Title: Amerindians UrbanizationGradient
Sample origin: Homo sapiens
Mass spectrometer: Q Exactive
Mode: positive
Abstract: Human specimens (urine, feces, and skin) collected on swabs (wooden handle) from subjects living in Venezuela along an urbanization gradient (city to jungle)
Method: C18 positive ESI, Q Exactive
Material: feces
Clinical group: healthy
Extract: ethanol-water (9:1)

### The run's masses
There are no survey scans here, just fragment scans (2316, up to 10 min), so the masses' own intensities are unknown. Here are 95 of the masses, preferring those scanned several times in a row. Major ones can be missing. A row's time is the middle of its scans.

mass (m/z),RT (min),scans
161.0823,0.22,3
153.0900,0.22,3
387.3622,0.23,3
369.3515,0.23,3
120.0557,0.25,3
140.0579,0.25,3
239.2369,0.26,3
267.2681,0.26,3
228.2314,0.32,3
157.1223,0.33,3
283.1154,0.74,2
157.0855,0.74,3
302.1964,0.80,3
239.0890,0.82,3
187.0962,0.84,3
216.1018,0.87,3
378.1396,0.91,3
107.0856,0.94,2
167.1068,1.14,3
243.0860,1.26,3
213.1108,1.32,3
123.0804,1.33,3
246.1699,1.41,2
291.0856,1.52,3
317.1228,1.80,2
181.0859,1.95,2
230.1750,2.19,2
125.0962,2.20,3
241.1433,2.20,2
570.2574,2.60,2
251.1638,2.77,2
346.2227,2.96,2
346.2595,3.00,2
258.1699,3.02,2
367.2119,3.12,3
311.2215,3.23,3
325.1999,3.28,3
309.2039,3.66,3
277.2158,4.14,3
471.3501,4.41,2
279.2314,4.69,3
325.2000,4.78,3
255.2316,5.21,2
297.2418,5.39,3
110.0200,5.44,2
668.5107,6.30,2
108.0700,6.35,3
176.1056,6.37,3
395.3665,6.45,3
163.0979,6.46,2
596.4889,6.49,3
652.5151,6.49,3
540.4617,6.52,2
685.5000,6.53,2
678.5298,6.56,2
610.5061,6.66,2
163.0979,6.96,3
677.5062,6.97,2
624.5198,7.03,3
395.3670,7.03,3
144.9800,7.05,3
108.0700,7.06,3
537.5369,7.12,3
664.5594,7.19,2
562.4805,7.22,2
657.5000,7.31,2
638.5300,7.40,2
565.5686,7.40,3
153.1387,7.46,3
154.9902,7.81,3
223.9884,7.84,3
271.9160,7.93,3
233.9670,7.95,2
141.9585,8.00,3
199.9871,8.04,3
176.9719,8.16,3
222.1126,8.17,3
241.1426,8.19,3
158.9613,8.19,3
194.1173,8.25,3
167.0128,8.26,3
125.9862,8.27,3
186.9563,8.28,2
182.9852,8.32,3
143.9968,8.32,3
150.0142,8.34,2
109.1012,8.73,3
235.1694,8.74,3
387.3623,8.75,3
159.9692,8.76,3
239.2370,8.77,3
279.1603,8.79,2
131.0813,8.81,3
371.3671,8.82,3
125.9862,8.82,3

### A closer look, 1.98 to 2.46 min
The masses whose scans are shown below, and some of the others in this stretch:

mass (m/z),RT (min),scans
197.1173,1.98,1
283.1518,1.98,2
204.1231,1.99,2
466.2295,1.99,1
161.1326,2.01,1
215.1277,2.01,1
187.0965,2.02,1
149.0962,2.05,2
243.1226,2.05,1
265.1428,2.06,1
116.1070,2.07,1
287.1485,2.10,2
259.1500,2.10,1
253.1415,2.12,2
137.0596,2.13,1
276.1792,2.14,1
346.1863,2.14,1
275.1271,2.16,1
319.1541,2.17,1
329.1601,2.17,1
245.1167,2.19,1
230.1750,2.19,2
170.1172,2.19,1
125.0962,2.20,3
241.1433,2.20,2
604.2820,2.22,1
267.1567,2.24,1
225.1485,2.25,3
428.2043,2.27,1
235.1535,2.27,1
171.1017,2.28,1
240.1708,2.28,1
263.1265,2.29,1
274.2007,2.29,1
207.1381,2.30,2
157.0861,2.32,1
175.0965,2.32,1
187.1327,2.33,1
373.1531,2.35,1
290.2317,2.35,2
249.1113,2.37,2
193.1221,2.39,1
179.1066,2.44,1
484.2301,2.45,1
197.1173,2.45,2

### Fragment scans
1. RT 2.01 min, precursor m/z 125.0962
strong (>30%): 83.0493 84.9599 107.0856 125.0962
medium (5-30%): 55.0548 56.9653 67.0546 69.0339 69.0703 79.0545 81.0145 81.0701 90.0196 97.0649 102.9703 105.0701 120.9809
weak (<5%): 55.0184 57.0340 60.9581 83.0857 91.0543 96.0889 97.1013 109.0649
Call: Likely formula C8H12O ([M+H]+, ion C8H13O+). (p = 0.75)

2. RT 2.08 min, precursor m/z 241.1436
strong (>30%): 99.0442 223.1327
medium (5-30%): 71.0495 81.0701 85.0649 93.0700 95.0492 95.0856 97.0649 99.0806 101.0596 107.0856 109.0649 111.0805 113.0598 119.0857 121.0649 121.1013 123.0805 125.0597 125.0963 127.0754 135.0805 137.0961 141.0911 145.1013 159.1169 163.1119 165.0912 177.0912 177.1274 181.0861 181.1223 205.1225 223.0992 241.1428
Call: The ion is C13H21O4+. (p = 0.99)

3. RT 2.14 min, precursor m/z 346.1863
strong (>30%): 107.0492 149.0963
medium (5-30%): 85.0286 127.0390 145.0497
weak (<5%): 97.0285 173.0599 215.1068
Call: [M+NH4]+ of C16H24O7; probably Rhododendrin, CC(CCc1ccc(O)cc1)OC1OC(CO)C(O)C(O)C1O or a near isomer. (p = 0.70)

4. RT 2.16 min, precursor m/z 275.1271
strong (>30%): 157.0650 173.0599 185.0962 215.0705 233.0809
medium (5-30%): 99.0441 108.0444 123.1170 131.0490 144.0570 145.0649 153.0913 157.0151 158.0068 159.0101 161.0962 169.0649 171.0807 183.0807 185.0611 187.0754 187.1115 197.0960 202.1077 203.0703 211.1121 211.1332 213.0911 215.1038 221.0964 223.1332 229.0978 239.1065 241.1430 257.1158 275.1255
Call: Assigned product ions: 233.0809 C13H13O4+, 215.0705 C13H11O3+, 185.0962 C13H13O+, 157.0650 C11H9O+. The ion is C16H19O4+. (p = 0.99)

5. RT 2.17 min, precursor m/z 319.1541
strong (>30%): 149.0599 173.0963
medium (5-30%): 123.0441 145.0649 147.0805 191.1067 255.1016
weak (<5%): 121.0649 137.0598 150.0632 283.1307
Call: Ion formula probably C18H23O5+. (p = 0.70)

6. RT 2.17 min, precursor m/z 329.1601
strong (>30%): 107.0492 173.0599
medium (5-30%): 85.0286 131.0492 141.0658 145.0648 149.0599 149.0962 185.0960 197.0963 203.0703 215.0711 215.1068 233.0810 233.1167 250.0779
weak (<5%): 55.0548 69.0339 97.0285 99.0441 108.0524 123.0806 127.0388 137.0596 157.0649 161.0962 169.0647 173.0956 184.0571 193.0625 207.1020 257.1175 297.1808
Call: Comes out with scan 3, and the two masses fit one molecule, C16H24O7, as [M+NH4]+ there and [M+H]+ here. That would make the ion C16H25O7+.
Structure candidates for C16H24O7 [M+H]+, most likely first: Rhododendrin, CC(CCc1ccc(O)cc1)OC1OC(CO)C(O)C(O)C1O, p=0.47; CC(O)CCc1ccc(OC2OC(CO)C(O)C(O)C2O)cc1, p=0.10; none of these, p=0.43

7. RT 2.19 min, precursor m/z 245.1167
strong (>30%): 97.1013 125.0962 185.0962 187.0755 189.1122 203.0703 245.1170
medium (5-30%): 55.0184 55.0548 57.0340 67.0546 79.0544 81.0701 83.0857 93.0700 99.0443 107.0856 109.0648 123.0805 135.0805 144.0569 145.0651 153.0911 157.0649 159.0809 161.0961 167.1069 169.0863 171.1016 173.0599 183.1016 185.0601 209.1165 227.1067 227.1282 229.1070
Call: Assigned ions: 203.0703 C12H11O3+, 187.0755 C12H11O2+, 185.0962 C13H13O+. The ion is C15H17O3+. (p = 0.99)

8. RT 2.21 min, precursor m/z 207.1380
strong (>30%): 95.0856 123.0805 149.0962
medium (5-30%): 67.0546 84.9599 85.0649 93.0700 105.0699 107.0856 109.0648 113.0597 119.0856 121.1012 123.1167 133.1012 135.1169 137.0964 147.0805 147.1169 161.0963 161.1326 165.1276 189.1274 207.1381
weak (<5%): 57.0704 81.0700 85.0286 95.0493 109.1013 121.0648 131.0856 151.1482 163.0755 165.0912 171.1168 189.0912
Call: The ion is C13H19O2+. (p = 1.00)

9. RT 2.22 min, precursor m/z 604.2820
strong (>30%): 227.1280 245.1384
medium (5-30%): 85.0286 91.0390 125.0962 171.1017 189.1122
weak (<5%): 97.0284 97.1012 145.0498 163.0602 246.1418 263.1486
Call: Likely formula C24H42O16 ([M+NH4]+, ion C24H46NO16+). (p = 0.99)

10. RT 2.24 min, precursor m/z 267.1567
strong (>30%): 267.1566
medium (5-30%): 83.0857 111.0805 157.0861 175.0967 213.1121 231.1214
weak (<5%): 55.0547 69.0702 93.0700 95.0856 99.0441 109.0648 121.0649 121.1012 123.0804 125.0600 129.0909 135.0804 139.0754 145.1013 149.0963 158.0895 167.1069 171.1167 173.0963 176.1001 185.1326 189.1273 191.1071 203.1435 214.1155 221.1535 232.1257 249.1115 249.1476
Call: Likely formula C13H24O4 ([M+Na]+, ion C13H24NaO4+). (p = 0.81)

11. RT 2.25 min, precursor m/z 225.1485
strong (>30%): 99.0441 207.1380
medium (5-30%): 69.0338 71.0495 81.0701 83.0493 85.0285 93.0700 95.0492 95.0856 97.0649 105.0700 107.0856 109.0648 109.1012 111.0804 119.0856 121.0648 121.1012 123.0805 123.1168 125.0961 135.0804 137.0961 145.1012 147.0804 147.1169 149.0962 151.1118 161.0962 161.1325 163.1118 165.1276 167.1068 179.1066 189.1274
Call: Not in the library, but it fragments like 7-methylidene-10-oxo-4-propan-2-ylundec-5-enoic acid (C=C(C=CC(CCC(=O)O)C(C)C)CCC(C)=O) offset by -28.0313 = -C2H4. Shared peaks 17, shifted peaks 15. Likely C13H20O3, observed as [M+H]+. The link is tentative.

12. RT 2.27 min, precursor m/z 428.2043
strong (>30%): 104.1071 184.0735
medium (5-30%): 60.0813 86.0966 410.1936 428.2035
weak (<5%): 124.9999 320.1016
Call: Assigned ions: 184.0735 C5H15NO4P+, 104.1071 C5H14NO+, 86.0966 C5H12N+. Probably LPC 9:1;O2, C17H34NO9P, as [M+H]+. (p = 0.78)

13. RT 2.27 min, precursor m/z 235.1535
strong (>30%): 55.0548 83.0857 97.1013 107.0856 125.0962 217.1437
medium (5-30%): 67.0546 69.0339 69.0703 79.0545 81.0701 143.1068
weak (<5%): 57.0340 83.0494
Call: Tentatively the lipid MG 8:0;O (C11H22O5, [M+H]+). (p = 0.77)

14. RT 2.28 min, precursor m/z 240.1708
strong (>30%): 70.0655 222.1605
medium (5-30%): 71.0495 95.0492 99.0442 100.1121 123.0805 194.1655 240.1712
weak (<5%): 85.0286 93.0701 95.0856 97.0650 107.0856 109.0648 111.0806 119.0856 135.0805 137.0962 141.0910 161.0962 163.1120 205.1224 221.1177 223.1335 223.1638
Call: Likely formula C12H21N3O2 ([M+H]+, ion C12H22N3O2+). (p = 0.85)

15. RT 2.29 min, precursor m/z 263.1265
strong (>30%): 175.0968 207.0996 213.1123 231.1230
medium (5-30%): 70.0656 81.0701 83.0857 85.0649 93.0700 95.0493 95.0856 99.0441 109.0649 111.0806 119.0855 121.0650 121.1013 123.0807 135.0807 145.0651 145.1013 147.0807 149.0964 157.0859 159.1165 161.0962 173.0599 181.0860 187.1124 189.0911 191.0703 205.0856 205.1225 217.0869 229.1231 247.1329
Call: By mass alone: 111.0806 C7H11O+, 95.0493 C6H7O+, 93.0700 C7H9+, 83.0857 C6H11+, 70.0656 C4H8N+.

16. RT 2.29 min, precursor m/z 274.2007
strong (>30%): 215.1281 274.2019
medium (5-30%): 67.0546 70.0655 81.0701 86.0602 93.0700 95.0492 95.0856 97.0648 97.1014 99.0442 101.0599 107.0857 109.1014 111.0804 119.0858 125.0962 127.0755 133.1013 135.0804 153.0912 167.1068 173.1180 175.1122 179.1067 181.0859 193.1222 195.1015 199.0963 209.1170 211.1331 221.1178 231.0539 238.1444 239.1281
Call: Likely formula C14H28NO4 ([M]+, ion C14H28NO4+). (p = 0.81).
Structure candidates for C14H28NO4 [M]+, most likely first: 2-(8-carboxyoctanoyloxy)ethyl-trimethylazanium, C[N+](C)(C)CCOC(=O)CCCCCCCC(=O)O (in silico), p=0.11; none of these, p=0.89

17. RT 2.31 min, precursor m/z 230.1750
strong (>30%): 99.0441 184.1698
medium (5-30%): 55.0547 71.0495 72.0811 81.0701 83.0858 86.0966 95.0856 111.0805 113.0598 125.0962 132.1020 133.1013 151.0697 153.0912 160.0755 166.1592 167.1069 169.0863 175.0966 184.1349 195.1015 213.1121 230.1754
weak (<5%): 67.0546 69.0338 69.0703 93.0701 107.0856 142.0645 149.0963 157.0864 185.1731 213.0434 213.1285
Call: Fragments: 184.1698 C11H22NO+, 99.0441 C5H7O2+, 86.0966 C5H12N+. Likely formula C12H23NO3 ([M+H]+, ion C12H24NO3+). (p = 0.92) Likely class: Carboxylic acids and derivatives.

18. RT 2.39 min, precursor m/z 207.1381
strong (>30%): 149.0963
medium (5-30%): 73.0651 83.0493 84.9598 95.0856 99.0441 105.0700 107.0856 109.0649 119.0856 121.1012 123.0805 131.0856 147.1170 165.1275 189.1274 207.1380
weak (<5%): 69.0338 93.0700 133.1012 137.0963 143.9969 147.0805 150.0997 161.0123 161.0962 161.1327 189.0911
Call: Peaks explained: 189.1274 C13H17O+, 165.1275 C11H17O+, 149.0963 C10H13O+, 131.0856 C10H11+, 119.0856 C9H11+, 107.0856 C8H11+. The ion is C13H19O2+. (p = 0.99)

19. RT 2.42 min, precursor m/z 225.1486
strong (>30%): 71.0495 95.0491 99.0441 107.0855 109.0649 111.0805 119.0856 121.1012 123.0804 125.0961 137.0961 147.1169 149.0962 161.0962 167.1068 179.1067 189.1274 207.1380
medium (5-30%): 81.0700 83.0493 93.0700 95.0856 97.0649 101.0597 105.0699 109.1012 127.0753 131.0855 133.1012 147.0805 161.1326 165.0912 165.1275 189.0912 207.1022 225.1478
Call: Likely formula C13H20O3 ([M+H]+, ion C13H21O3+). (p = 0.89)

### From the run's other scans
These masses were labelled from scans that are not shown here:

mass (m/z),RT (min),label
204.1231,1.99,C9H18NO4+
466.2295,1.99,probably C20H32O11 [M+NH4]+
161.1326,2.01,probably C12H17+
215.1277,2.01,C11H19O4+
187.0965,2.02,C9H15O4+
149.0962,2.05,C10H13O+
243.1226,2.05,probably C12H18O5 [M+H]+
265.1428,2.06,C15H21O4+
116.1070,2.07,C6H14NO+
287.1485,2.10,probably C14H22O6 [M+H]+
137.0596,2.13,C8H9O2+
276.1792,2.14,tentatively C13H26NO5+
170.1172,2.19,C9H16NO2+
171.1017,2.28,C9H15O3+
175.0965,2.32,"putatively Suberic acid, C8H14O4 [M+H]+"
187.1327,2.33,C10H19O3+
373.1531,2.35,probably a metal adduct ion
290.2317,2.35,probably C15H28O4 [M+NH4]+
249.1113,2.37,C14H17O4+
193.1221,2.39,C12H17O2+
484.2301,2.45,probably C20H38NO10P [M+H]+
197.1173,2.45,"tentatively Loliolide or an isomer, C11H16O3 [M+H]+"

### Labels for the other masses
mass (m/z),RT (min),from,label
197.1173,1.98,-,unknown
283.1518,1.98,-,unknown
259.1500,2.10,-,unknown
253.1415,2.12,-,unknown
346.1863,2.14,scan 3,"likely Rhododendrin or an isomer, C16H24O7 [M+NH4]+"
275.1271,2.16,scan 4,C16H19O4+
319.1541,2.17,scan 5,tentatively C18H23O5+
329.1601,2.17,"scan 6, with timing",probably [M+H]+ of the molecule that gives 346.1863 (likely Rhododendrin or an isomer)
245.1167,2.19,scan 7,C15H17O3+
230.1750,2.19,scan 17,probably C12H23NO3 [M+H]+
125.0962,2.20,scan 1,probably C8H12O [M+H]+
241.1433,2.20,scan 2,C13H21O4+
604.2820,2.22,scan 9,probably C24H42O16 [M+NH4]+
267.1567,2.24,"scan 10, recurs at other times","probably C13H24O4 [M+Na]+ (perhaps background, or a peak's tail)"
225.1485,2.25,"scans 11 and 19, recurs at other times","probably C13H20O3 [M+H]+ (perhaps background, or a peak's tail)"
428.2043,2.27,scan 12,"likely LPC 9:1;O2, C17H34NO9P [M+H]+"
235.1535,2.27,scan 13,"tentatively MG 8:0;O, C11H22O5 [M+H]+"
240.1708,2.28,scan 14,probably C12H21N3O2 [M+H]+
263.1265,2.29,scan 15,unknown
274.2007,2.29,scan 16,probably C14H28NO4 [M]+
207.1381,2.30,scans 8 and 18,C13H19O2+
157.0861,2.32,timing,probably [M+H-H2O]+ of the molecule that gives 175.0965 (putatively Suberic acid)
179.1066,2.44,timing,probably [M+H-H2O]+ of the molecule that gives 197.1173 (tentatively Loliolide or an isomer)

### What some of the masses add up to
- At 2.14 min, 2 masses probably come from one molecule, likely Rhododendrin or an isomer (C16H24O7): 346.1863 [M+NH4]+ and 329.1601 [M+H]+.
- At 2.32 min, 2 masses probably come from one molecule, putatively Suberic acid (C8H14O4): 175.0965 [M+H]+ and 157.0861 [M+H-H2O]+.
- At 2.45 min, 2 masses probably come from one molecule, tentatively Loliolide or an isomer (C11H16O3): 197.1173 [M+H]+ and 179.1066 [M+H-H2O]+.